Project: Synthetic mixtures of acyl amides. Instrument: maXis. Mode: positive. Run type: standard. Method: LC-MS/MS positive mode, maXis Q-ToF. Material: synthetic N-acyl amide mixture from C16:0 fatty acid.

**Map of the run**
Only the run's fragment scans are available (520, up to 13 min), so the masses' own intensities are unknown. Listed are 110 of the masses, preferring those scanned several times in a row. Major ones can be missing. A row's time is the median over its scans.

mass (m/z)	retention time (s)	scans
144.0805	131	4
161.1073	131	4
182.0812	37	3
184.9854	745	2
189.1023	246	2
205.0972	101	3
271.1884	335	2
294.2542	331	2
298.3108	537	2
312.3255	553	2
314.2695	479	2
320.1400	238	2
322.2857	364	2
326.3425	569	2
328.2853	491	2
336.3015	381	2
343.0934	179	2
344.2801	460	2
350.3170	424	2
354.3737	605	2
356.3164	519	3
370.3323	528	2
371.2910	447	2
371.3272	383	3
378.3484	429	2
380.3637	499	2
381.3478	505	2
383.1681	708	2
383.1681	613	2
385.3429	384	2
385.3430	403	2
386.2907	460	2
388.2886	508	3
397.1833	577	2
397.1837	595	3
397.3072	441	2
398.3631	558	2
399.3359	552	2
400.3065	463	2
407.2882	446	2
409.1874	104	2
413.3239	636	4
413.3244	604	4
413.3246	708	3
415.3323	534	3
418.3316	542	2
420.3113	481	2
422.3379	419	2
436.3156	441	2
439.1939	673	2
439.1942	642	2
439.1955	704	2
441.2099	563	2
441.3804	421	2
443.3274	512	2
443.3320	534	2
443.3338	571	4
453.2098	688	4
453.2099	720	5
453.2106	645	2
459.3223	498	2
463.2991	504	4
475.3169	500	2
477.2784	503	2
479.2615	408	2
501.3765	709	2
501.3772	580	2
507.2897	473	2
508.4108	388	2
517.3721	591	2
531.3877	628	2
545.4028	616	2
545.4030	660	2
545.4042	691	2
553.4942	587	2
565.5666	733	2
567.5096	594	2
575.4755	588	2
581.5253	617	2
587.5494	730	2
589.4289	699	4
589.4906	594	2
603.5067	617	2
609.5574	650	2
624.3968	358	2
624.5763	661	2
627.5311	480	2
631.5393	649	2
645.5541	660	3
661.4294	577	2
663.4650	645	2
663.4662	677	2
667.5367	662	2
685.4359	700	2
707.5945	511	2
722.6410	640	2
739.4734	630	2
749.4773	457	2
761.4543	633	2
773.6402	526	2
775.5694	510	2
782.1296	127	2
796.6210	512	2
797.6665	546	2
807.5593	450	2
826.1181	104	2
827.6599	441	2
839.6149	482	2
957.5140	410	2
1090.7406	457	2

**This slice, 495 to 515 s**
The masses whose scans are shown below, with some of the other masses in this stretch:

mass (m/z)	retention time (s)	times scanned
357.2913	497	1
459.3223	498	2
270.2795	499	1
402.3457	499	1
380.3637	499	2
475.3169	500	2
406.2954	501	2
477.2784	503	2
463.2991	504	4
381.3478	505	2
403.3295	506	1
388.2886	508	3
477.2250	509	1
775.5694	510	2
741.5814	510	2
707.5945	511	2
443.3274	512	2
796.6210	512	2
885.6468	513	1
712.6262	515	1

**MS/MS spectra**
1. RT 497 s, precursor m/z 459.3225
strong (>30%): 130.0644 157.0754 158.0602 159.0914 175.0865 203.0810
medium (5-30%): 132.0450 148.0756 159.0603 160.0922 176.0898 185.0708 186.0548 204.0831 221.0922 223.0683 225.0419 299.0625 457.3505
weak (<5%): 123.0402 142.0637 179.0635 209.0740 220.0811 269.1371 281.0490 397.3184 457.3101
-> Ion C27H43N2O4+, likely [M+H]+ of C27H42N2O4; structure open.
Peak formulas, by exact mass:
221.0922 C11H13N2O3+
203.0810 C11H11N2O2+
186.0548 C11H8NO2+
185.0708 C11H9N2O+
175.0865 C10H11N2O+
159.0914 C10H11N2+
158.0602 C10H8NO+
157.0754 C10H9N2+
148.0756 C9H10NO+
132.0450 C8H6NO+
130.0644 C9H8N+

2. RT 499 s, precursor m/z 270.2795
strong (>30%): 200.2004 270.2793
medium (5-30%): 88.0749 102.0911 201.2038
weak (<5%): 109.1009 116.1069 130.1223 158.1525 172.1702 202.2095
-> Ion C17H36NO+, likely [M+H]+ of C17H35NO; structure open. Likely class: Fatty Acyls.
Peak formulas, by exact mass:
270.2793 C17H36NO+ precursor
200.2004 C12H26NO+ loss of C5H10
116.1069 C6H14NO+ loss of C11H22
102.0911 C5H12NO+ loss of C12H24
88.0749 C4H10NO+ loss of C13H26

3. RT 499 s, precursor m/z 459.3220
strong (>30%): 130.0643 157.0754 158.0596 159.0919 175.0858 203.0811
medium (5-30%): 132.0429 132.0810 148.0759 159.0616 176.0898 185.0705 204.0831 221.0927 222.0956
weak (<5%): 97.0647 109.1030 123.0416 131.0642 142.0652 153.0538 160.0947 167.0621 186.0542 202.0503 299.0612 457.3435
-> Ion C27H43N2O4+, likely [M+H]+ of C27H42N2O4; structure open.
Peak formulas, by exact mass:
203.0811 C11H11N2O2+
186.0542 C11H8NO2+
185.0705 C11H9N2O+
175.0858 C10H11N2O+
159.0919 C10H11N2+
158.0596 C10H8NO+
157.0754 C10H9N2+
148.0759 C9H10NO+
132.0810 C9H10N+
130.0643 C9H8N+

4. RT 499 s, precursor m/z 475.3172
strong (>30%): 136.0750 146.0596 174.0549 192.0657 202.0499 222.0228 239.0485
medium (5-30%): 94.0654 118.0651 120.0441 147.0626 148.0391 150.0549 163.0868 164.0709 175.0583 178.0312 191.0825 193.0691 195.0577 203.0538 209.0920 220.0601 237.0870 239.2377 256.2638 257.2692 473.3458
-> Ion C27H43N2O5+, likely [M+H]+ of C27H42N2O5; structure open.
Peak formulas, by exact mass:
256.2638 C16H34NO+
237.0870 C11H13N2O4+
220.0601 C11H10NO4+
209.0920 C10H13N2O3+
202.0499 C11H8NO3+
192.0657 C10H10NO3+
174.0549 C10H8NO2+
164.0709 C9H10NO2+
163.0868 C9H11N2O+
150.0549 C8H8NO2+
148.0391 C8H6NO2+
146.0596 C9H8NO+
136.0750 C8H10NO+
120.0441 C7H6NO+
118.0651 C8H8N+
94.0654 C6H8N+
Chance of each structure for C27H42N2O5 [M+H]+:
CCCCCCCCCCCCCCCC(=O)NC(CC(=O)c1ccccc1NC=O)C(=O)O (in silico) 20%
none of these 80%

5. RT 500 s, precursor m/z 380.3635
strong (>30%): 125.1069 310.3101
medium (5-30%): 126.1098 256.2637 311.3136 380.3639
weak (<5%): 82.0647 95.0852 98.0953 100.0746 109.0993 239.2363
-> Ranked ion formulas (unconfirmed): C23H46N3O+, score 0.47. By mass alone: 125.1069 C7H13N2+.

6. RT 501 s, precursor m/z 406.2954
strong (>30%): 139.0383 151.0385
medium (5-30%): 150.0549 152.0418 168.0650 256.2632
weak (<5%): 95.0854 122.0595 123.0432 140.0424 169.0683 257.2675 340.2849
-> Ion formula C24H40NO4+; adduct and structure open.
Peak formulas, by exact mass:
256.2632 C16H34NO+ loss of C8H6O3
168.0650 C8H10NO3+
151.0385 C8H7O3+
150.0549 C8H8NO2+
139.0383 C7H7O3+

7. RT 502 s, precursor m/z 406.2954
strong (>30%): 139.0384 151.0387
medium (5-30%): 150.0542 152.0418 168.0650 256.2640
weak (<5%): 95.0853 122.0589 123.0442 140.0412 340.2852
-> Ion formula C24H40NO4+; adduct and structure open.
Peak formulas, by exact mass:
168.0650 C8H10NO3+
151.0387 C8H7O3+
150.0542 C8H8NO2+
139.0384 C7H7O3+

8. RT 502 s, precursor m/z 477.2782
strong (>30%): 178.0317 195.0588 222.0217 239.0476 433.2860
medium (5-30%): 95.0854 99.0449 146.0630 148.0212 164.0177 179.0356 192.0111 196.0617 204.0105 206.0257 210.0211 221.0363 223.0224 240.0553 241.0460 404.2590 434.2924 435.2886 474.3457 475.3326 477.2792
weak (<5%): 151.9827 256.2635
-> Mass differences fit CO2 to 433.2860. By mass alone: 95.0854 C7H11+.

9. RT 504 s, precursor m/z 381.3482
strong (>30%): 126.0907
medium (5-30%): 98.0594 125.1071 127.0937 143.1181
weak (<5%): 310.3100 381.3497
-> Ion C23H45N2O2+, likely [M+H]+ of C23H44N2O2; structure open.
Peak formulas, by exact mass:
381.3497 C23H45N2O2+ precursor
143.1181 C7H15N2O+
126.0907 C7H12NO+
125.1071 C7H13N2+
98.0594 C5H8NO+
Chance of each structure for C23H44N2O2 [M+H]+:
CCCCCCCCCCCCCCCC(=O)NCCCN1CCCC1=O (in silico) 21%
none of these 79%

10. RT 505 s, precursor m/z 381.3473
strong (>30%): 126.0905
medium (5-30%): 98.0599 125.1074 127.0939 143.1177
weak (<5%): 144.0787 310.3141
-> Ion C23H45N2O2+, likely [M+H]+ of C23H44N2O2; structure open.
Peak formulas, by exact mass:
143.1177 C7H15N2O+
126.0905 C7H12NO+
125.1074 C7H13N2+
98.0599 C5H8NO+
Chance of each structure for C23H44N2O2 [M+H]+:
CCCCCCCCCCCCCCCC(=O)NCCCN1CCCC1=O (in silico) 21%
none of these 79%

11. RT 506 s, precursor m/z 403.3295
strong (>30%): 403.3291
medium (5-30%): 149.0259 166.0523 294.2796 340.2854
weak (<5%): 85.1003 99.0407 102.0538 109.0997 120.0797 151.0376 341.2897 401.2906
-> Elutes with scan 9, and together they fit one molecule, C23H44N2O2, as [M+H]+ there and [M+Na]+ here. The ion is then C23H44N2NaO2+.
Peak formulas, by exact mass:
403.3291 C23H44N2NaO2+ precursor
294.2796 C19H36NO+ loss of C4H8NNaO
120.0797 C8H10N+
102.0538 C4H8NO2+
99.0407 C3H8NaO2+
85.1003 C6H13+

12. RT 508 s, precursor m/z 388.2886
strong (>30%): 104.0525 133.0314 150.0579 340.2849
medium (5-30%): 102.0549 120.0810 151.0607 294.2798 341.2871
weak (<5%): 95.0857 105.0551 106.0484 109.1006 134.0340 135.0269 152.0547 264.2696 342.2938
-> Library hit: Met-C16:0; C21H41NO3S; [M+H]+; CCCCCCCCCCCCCCCC(=O)NC(CCSC)C(=O)O. The spectrum does not place double bonds or branches.
Peak formulas, by exact mass:
340.2849 C20H38NO3+ loss of CH4S
150.0579 C5H12NO2S+
135.0269 C8H7S+
133.0314 C5H9O2S+
109.1006 C8H13+
104.0525 C4H10NS+
102.0549 C4H8NO2+
95.0857 C7H11+

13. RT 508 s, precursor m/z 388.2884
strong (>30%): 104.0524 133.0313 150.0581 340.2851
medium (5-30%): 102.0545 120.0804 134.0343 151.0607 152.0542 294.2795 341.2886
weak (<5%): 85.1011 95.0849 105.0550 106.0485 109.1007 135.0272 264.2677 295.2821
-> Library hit: Met-C16:0; C21H41NO3S; [M+H]+; CCCCCCCCCCCCCCCC(=O)NC(CCSC)C(=O)O. Branching and double-bond position are not determined by this spectrum.
Peak formulas, by exact mass:
340.2851 C20H38NO3+ loss of CH4S
294.2795 C19H36NO+ loss of C2H6O2S
264.2677 C18H34N+ loss of C3H8O3S
150.0581 C5H12NO2S+
133.0313 C5H9O2S+
109.1007 C8H13+
104.0524 C4H10NS+
102.0545 C4H8NO2+
95.0849 C7H11+
85.1011 C6H13+

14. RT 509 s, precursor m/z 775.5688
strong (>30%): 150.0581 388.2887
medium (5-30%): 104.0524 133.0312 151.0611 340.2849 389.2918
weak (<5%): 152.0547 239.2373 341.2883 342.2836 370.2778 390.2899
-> Elutes with scan 12, and together they fit one molecule, C21H41NO3S, as [M+H]+ there and [2M+H]+ here. [2M+H]+ of C21H41NO3S; a weak lead is Met-C16:0, CCCCCCCCCCCCCCCC(=O)NC(CCSC)C(=O)O or something close to it. Another ion of the same compound would help confirm this.
Peak formulas, by exact mass:
388.2887 C21H42NO3S+
340.2849 C20H38NO3+
152.0547 C4H10NO5+
150.0581 C5H12NO2S+
133.0312 C5H9O2S+
104.0524 C4H10NS+

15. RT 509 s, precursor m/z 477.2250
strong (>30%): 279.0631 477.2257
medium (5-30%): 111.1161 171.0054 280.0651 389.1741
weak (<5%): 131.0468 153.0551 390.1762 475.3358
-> [M+Na]+ of C27H34O6; a weak lead is CC(C)C(=O)OCC(C)(C)C(OC(=O)c1ccccc1C(=O)OCc1ccccc1)C(C)C or something close to it. Likely class: Benzene and substituted derivatives.
Peak formulas, by exact mass:
477.2257 C27H34NaO6+ precursor
389.1741 C25H25O4+
279.0631 C15H12NaO4+ loss of C12H22O2
111.1161 C8H15+

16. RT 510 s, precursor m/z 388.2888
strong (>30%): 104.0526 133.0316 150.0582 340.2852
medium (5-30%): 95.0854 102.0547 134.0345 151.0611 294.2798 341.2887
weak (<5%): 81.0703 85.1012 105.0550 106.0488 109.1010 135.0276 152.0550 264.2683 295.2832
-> C21H41NO3S, seen as [M+H]+. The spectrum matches Met-C16:0, CCCCCCCCCCCCCCCC(=O)NC(CCSC)C(=O)O (MSI level 2). Chain isomers are possible.
Peak formulas, by exact mass:
340.2852 C20H38NO3+ loss of CH4S
264.2683 C18H34N+ loss of C3H8O3S
150.0582 C5H12NO2S+
133.0316 C5H9O2S+
109.1010 C8H13+
106.0488 C3H8NO3+
104.0526 C4H10NS+
102.0547 C4H8NO2+
95.0854 C7H11+
85.1012 C6H13+
81.0703 C6H9+

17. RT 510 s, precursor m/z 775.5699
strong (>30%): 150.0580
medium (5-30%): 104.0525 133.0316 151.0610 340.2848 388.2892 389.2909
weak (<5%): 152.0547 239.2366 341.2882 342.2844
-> Comes out with scan 12, and together they fit one molecule, C21H41NO3S, as [M+H]+ there and [2M+H]+ here. Likely Met-C16:0, CCCCCCCCCCCCCCCC(=O)NC(CCSC)C(=O)O or a close isomer (C21H41NO3S, [2M+H]+). Likely class: Carboxylic acids and derivatives. Another ion of the same compound would help confirm this.
Peak formulas, by exact mass:
388.2892 C24H40N2S+•
340.2848 C20H38NO3+
150.0580 C5H12NO2S+
133.0316 C5H9O2S+
104.0525 C4H10NS+

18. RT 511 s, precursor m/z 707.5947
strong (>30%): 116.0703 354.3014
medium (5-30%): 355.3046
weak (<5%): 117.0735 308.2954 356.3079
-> Ion formula C42H79N2O6+; adduct and structure open. Likely class: Carboxylic acids and derivatives.
Peak formulas, by exact mass:
354.3014 C24H38N2+•
116.0703 C5H10NO2+

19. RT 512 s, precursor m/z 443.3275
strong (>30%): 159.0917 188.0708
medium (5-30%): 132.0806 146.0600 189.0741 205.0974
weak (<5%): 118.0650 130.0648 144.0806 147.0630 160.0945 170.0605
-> [M+H]+, C27H42N2O3, CCCCCCCCCCCCCCCC(=O)NC(Cc1c[nH]c2ccccc12)C(=O)O, C16:0 N-Acyl Tryptophan [level 2] Chain isomers are possible. Belongs to Organic acids and derivatives > Carboxylic acids and derivatives.
Peak formulas, by exact mass:
205.0974 C11H13N2O2+
188.0708 C11H10NO2+
170.0605 C11H8NO+
159.0917 C10H11N2+
146.0600 C9H8NO+
144.0806 C10H10N+
132.0806 C9H10N+
130.0648 C9H8N+
118.0650 C8H8N+

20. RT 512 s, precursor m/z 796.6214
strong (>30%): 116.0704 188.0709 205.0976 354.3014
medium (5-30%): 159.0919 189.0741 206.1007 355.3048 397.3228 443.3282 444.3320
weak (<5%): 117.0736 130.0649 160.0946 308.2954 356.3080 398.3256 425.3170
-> By mass alone: 159.0919 C10H11N2+, 116.0704 C5H10NO2+.

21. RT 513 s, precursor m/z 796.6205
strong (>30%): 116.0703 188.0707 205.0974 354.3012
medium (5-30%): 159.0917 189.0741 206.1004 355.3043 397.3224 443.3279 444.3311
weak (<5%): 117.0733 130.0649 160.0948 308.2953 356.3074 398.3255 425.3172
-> By mass alone: 159.0917 C10H11N2+, 116.0703 C5H10NO2+.

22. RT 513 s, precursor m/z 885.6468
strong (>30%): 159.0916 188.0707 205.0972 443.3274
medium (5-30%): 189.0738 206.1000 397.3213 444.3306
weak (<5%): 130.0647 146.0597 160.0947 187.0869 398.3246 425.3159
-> Appears at about the same time as scan 19, and together they fit one molecule, C27H42N2O3, as [M+H]+ there and [2M+H]+ here. [2M+H]+ of C27H42N2O3; a weak lead is C16:0 N-Acyl Tryptophan, CCCCCCCCCCCCCCCC(=O)NC(Cc1c[nH]c2ccccc12)C(=O)O or something close to it. Likely class: Carboxylic acids and derivatives. Another ion of the same compound would help confirm this.
Peak formulas, by exact mass:
443.3274 C27H43N2O3+
425.3159 C27H41N2O2+
397.3213 C26H41N2O+
205.0972 C11H13N2O2+
188.0707 C11H10NO2+
159.0916 C10H11N2+

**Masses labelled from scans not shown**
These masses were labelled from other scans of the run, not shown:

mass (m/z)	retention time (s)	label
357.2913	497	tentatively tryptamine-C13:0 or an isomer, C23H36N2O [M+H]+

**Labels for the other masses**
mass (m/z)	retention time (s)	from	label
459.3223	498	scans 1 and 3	probably C27H42N2O4 [M+H]+
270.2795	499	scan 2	probably C17H35NO [M+H]+
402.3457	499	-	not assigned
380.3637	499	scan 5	not assigned
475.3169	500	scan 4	probably C27H42N2O5 [M+H]+
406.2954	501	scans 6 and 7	C24H40NO4+
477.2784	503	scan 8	not assigned
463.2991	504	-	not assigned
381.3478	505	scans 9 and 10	probably C23H44N2O2 [M+H]+
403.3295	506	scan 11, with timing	probably [M+Na]+ of the molecule that gives 381.3478 (C23H44N2O2)
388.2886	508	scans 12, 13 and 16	putatively Met-C16:0 or an isomer, C21H41NO3S [M+H]+
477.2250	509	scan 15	tentatively CC(C)C(=O)OCC(C)(C)C(OC(=O)c1ccccc1C(=O)OCc1ccccc1)C(C)C or an isomer, C27H34O6 [M+Na]+, usually a lab contaminant
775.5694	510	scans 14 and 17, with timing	probably [2M+H]+ of the molecule that gives 388.2886 (putatively Met-C16:0 or an isomer)
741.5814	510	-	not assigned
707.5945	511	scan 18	C42H79N2O6+
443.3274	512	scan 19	putatively C16:0 N-Acyl Tryptophan or an isomer, C27H42N2O3 [M+H]+
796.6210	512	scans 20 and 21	not assigned
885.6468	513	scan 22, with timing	probably [2M+H]+ of the molecule that gives 443.3274 (putatively C16:0 N-Acyl Tryptophan or an isomer)
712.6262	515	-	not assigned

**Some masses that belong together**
- At 505 s, 2 masses probably come from one molecule, C23H44N2O2: 381.3478 [M+H]+ and 403.3295 [M+Na]+.
- At 508 s, 2 masses probably come from one molecule, putatively Met-C16:0 or an isomer (C21H41NO3S): 388.2886 [M+H]+ and 775.5694 [2M+H]+.
- At 512 s, 2 masses probably come from one molecule, putatively C16:0 N-Acyl Tryptophan or an isomer (C27H42N2O3): 443.3274 [M+H]+ and 885.6468 [2M+H]+.